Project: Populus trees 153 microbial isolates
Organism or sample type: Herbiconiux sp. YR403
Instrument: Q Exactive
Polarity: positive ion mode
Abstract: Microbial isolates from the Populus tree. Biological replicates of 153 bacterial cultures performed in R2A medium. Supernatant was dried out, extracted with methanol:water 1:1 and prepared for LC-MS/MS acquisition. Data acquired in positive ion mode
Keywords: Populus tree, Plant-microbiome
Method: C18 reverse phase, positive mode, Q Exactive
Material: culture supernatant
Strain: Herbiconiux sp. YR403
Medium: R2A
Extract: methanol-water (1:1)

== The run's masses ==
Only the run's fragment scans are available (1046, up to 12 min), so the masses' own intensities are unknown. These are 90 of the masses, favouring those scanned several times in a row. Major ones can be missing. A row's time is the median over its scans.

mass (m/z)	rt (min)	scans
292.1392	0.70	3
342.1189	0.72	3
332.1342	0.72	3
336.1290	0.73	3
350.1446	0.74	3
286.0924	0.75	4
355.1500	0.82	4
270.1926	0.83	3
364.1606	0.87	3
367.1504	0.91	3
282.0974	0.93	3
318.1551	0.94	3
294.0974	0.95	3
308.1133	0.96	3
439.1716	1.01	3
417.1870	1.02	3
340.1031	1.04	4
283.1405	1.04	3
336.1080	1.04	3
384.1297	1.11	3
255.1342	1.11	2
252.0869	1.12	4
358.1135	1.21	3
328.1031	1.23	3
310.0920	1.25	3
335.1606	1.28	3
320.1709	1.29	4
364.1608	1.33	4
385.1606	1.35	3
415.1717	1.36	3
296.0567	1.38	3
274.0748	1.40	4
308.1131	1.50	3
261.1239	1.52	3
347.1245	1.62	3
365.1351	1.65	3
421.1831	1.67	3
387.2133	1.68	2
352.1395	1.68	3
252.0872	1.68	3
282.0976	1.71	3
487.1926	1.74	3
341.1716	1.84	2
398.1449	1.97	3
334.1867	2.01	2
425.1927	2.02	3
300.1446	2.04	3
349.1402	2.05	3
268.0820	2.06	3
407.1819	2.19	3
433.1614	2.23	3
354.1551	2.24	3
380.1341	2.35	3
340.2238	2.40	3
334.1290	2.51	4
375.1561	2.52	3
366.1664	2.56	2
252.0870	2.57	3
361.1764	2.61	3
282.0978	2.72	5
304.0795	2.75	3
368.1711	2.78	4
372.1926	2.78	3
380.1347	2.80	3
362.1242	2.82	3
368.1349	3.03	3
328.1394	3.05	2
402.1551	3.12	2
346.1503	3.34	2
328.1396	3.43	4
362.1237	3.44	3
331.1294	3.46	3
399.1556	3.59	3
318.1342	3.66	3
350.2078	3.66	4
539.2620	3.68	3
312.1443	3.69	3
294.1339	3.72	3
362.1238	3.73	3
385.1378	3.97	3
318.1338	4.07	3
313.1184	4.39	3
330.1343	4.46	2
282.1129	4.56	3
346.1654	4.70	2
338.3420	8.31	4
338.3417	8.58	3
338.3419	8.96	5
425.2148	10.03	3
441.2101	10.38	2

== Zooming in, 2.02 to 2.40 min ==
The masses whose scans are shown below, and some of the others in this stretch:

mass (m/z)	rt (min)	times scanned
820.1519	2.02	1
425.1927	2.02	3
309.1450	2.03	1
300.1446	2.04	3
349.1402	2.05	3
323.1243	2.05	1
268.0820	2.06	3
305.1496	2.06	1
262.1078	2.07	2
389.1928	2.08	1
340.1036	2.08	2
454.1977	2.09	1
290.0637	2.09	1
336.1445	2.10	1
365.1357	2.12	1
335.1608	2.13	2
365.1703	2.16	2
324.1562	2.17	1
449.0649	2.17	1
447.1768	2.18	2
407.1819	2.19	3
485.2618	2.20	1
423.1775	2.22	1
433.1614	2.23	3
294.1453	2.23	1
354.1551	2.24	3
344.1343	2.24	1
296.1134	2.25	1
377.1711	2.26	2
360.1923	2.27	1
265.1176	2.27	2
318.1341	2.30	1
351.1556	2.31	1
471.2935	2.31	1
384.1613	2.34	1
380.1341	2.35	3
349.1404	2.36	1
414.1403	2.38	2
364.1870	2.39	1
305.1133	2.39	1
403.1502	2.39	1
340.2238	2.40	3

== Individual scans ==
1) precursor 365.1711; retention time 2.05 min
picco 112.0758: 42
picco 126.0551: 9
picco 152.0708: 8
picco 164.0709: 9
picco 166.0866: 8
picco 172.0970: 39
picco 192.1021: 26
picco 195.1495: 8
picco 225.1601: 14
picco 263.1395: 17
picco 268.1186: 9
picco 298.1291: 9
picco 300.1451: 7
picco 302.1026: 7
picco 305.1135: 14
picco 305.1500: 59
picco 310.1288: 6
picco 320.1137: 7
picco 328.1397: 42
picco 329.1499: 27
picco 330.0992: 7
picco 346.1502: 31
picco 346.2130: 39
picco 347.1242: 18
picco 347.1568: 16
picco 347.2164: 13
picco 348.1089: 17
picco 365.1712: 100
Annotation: Fragments: 329.1499 C18H21N2O4+, 305.1500 C16H21N2O4+, 263.1395 C14H19N2O3+, 192.1021 C11H14NO2+, 172.0970 C8H14NO3+, 112.0758 C6H10NO+. Tentative composition C18H25N2O6+.

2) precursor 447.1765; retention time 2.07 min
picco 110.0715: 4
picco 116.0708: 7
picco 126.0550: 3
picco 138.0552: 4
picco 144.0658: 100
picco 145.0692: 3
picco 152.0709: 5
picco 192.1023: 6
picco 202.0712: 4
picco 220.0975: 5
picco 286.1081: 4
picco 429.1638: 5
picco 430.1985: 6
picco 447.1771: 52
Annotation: Fragments: 144.0658 C6H10NO3+, 116.0708 C5H10NO2+. Ion C22H27N2O8+, likely [M+H]+ of C22H26N2O8; structure open.
Ranked candidates: COC(=O)Nc1cccc(-c2ccccc2OC2OC(CO)C(O)C(O)C2NC(C)=O)c1 as [M+H]+: 37% | O=C(NCC1OC(C(=O)O)C(O)C(O)C1O)OCC1c2ccccc2-c2ccccc21 as [M+NH4]+: 14% | CC(=O)NC1C(OC(=O)c2ccccc2)OC(CO)C(O)C1OC(=O)c1ccccc1 as [M+NH4]+: 12% | CC(=O)NC1C(OC(=O)c2ccccc2)OC(COC(=O)c2ccccc2)C(O)C1O as [M+NH4]+: 8% | other: 29%

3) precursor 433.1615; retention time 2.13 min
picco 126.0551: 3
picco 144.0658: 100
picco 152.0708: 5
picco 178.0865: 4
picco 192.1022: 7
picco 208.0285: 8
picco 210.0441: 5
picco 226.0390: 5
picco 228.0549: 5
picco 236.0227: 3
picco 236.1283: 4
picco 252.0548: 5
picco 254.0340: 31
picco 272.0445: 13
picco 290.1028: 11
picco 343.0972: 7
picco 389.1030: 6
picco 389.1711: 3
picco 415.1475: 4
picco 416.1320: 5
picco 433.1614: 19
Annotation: Tentative composition C16H30N2NaO8S+. This ion alone may not settle the call.

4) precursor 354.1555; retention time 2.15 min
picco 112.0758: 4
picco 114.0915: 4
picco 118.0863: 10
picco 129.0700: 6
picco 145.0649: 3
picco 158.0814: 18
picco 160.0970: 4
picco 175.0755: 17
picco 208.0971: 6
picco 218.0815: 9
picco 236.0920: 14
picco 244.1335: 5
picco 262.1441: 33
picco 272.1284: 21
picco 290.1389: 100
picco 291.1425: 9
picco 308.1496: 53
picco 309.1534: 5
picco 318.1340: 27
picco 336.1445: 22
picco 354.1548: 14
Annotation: Peaks explained: 308.1496 C16H22NO5+, 290.1389 C16H20NO4+, 262.1441 C15H20NO3+. Ion C17H24NO7+, likely [M+H]+ of C17H23NO7; structure open.

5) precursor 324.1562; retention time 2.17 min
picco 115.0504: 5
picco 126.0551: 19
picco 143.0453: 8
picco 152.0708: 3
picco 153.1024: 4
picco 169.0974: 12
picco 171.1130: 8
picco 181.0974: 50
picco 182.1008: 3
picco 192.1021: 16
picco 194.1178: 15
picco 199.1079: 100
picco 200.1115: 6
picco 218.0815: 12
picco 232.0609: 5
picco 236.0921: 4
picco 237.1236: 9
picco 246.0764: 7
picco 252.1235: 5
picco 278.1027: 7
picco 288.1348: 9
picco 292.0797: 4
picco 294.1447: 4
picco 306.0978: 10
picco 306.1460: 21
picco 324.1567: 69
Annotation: Assigned product ions: 199.1079 C9H15N2O3+, 181.0974 C9H13N2O2+. Composition C15H22N3O5+; not identified further.

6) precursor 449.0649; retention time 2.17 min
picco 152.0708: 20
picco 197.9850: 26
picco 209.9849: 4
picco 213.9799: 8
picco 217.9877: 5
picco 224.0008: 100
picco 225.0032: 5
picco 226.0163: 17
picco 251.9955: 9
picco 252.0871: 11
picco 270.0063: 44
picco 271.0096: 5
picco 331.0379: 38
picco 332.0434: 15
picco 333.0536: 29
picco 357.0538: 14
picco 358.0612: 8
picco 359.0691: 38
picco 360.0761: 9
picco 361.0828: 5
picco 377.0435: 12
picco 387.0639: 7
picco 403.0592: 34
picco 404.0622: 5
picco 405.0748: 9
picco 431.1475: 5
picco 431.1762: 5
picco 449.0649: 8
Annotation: Assigned product ions: 403.0592 C18H18Cl2N2NaO3+, 270.0063 C10H11Cl2NNaO2+, 224.0008 C9H9Cl2NNa+. Tentative composition C19H20Cl2N2NaO5+.

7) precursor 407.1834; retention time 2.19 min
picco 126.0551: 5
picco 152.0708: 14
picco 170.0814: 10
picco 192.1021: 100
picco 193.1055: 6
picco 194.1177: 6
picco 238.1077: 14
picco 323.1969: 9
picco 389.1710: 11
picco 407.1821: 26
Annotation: Tentative composition C20H27N2O7+. A better scan would help confirm this.

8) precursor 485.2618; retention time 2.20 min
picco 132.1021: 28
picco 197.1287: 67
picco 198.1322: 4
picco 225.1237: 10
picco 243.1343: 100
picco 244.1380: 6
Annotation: Tentative composition C22H37N4O8+.

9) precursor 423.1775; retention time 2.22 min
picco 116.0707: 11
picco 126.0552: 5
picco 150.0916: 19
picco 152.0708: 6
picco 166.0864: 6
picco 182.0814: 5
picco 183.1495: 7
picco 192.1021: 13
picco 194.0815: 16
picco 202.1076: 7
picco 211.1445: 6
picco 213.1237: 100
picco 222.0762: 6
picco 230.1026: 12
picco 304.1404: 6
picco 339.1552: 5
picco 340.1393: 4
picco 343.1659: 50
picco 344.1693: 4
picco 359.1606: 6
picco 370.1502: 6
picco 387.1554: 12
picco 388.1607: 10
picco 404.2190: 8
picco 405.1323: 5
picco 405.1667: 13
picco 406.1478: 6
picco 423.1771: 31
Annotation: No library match. Ranked ion formulas (unconfirmed): C20H27N2O8+ 0.45. Neutral losses: H2O to 405.1667, 2 H2O to 387.1554. By mass alone: 152.0708 C8H10NO2+, 150.0916 C9H12NO+, 116.0707 C5H10NO2+.

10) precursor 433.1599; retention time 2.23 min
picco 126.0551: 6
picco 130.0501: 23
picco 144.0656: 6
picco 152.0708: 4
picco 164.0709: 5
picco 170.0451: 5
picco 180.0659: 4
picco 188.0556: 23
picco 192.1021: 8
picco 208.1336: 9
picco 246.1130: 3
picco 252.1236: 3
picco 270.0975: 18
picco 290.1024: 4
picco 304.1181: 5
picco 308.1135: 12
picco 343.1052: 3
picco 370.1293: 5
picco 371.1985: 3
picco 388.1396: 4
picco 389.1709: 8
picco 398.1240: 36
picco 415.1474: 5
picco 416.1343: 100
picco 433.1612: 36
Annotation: Fragments: 416.1343 C21H22NO8+, 398.1240 C21H20NO7+, 188.0556 C7H10NO5+, 130.0501 C5H8NO3+. Tentative composition C21H25N2O8+.

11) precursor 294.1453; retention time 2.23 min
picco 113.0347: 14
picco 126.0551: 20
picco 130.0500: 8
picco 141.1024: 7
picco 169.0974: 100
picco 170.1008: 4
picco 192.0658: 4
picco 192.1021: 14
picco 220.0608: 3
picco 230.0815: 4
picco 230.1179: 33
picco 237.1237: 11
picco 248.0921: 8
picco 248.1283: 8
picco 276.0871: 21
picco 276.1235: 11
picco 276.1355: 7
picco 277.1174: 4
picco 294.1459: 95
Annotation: Fragments: 237.1237 C12H17N2O3+, 192.1021 C11H14NO2+, 169.0974 C8H13N2O2+, 113.0347 C4H5N2O2+. Ion C14H20N3O4+, likely [M+H]+ of C14H19N3O4; structure open.

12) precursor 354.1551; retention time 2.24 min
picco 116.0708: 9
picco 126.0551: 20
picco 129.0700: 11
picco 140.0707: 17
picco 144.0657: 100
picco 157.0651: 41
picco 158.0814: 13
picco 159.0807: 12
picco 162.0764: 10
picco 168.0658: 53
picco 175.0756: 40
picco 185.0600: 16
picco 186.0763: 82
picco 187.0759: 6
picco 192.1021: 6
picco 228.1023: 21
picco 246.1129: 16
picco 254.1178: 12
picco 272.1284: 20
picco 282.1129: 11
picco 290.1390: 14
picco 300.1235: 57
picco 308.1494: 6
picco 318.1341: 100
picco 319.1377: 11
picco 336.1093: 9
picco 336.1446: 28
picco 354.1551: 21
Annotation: Peaks explained: 318.1341 C17H20NO5+, 300.1235 C17H18NO4+, 186.0763 C8H12NO4+, 168.0658 C8H10NO3+, 157.0651 C11H9O+, 144.0657 C6H10NO3+. Ion C17H24NO7+, likely [M+H]+ of C17H23NO7; structure open.

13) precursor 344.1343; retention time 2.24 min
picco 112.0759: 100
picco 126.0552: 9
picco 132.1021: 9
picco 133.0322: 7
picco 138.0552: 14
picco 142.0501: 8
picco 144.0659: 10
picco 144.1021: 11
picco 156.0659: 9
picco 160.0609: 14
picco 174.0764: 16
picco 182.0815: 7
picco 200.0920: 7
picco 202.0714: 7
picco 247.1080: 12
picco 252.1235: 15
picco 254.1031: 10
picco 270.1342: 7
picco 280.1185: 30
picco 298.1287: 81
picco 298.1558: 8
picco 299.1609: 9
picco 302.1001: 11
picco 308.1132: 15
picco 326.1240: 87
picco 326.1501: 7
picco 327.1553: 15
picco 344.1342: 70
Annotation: Fragment formulas: 326.1240 C15H20NO7+, 298.1287 C14H20NO6+, 280.1185 C14H18NO5+, 112.0759 C6H10NO+. Composition C15H22NO8+; not identified further.

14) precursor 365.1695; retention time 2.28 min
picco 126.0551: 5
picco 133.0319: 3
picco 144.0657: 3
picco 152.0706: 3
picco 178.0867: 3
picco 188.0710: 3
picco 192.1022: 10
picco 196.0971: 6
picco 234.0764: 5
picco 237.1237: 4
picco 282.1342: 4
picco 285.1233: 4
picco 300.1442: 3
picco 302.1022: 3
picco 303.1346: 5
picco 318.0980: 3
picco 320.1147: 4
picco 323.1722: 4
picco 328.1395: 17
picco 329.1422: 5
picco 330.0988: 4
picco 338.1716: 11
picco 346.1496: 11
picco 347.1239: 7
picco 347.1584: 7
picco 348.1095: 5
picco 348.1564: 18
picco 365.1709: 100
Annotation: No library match. Formula: undetermined. Neutral losses: H2O to 347.1584. By mass alone: 152.0706 C8H10NO2+, 144.0657 C6H10NO3+.

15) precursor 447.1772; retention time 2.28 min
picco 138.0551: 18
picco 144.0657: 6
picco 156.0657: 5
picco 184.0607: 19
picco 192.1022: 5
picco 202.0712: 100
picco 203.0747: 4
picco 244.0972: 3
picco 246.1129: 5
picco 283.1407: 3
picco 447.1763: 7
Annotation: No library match. Ranked ion formulas (unconfirmed): C22H27N2O8+ 0.61. The first would be C22H26N2O8 as [M+H]+. Assuming C22H27N2O8+: fragments: 202.0712 C8H12NO5+, 184.0607 C8H10NO4+, 138.0551 C7H8NO2+.

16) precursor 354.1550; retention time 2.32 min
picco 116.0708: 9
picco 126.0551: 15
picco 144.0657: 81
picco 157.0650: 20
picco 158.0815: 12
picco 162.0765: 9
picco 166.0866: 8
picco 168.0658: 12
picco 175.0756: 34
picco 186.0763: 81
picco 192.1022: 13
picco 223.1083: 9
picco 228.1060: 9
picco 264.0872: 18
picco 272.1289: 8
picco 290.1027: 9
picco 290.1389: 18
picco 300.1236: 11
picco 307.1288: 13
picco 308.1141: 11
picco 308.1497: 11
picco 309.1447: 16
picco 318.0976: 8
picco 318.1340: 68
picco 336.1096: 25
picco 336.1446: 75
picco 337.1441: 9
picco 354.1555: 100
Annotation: Peaks explained: 336.1446 C17H22NO6+, 318.1340 C17H20NO5+, 186.0763 C8H12NO4+, 144.0657 C6H10NO3+. Ion C17H24NO7+, likely [M+H]+ of C17H23NO7; structure open.

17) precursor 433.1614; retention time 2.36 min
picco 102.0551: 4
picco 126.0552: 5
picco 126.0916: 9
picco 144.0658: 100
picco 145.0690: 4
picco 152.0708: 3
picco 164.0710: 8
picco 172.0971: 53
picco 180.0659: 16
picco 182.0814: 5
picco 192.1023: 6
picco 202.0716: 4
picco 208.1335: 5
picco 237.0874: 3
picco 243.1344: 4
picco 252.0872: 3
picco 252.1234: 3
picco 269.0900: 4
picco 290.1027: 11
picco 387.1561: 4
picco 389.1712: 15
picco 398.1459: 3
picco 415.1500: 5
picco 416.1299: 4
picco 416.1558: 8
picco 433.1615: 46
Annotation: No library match. Ranked ion formulas (unconfirmed): C21H25N2O8+ 0.84. The first would be C21H24N2O8 as [M+H]+. Assuming C21H25N2O8+: assigned ions: 389.1712 C20H25N2O6+, 180.0659 C9H10NO3+, 172.0971 C8H14NO3+, 144.0658 C6H10NO3+. Neutral losses: CO2 to 389.1712.

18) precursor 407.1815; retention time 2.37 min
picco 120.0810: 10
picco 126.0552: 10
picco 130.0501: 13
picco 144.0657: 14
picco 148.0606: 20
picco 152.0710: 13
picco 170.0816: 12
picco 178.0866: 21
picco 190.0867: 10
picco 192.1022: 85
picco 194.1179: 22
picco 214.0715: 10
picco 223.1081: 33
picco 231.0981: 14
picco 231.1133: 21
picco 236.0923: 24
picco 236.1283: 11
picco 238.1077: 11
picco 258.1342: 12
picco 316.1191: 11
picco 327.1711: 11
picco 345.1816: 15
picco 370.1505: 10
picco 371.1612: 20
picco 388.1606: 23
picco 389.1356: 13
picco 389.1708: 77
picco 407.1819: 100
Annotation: Assigned product ions: 389.1708 C20H25N2O6+, 223.1081 C11H15N2O3+, 192.1022 C11H14NO2+. Tentative composition C20H27N2O7+.

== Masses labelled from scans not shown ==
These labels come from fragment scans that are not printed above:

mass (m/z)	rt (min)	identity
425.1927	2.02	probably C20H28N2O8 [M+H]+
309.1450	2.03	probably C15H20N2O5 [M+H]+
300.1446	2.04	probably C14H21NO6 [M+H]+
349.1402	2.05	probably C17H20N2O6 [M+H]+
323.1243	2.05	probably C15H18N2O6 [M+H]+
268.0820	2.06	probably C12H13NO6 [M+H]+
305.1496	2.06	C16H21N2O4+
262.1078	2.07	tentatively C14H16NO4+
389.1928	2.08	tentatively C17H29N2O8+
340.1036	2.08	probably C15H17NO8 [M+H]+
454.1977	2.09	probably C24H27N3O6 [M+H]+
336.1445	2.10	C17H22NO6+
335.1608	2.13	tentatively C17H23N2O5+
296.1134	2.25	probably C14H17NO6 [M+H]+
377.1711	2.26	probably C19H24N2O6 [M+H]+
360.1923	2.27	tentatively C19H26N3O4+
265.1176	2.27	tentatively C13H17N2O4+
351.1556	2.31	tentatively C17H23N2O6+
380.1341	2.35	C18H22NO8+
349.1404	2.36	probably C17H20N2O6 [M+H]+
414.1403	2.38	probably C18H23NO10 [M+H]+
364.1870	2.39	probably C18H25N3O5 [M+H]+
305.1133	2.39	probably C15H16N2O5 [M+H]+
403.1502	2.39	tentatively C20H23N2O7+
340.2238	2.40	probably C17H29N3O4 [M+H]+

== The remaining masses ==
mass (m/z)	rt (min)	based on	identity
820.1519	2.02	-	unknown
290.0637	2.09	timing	probably [M+Na]+ of the molecule that gives 268.0820 (C12H13NO6)
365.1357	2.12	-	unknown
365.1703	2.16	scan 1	tentatively C18H25N2O6+
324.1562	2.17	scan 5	C15H22N3O5+
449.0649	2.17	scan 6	tentatively C19H20Cl2N2NaO5+
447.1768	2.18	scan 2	probably C22H26N2O8 [M+H]+
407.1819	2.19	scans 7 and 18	tentatively C20H27N2O7+
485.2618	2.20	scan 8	tentatively C22H37N4O8+
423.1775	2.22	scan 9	unknown
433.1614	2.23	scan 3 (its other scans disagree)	tentatively C16H30N2NaO8S+
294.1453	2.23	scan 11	probably C14H19N3O4 [M+H]+
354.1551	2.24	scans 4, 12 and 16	probably C17H23NO7 [M+H]+
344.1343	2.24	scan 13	C15H22NO8+
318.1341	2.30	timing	probably [M+H-2H2O]+ of the molecule that gives 354.1551 (C17H23NO7)
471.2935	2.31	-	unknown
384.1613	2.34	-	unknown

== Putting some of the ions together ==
- At 2.06 min, 2 masses probably come from one molecule, C12H13NO6: 268.0820 [M+H]+ and 290.0637 [M+Na]+.
- At 2.24 min, 2 masses probably come from one molecule, C17H23NO7: 354.1551 [M+H]+ and 318.1341 [M+H-2H2O]+.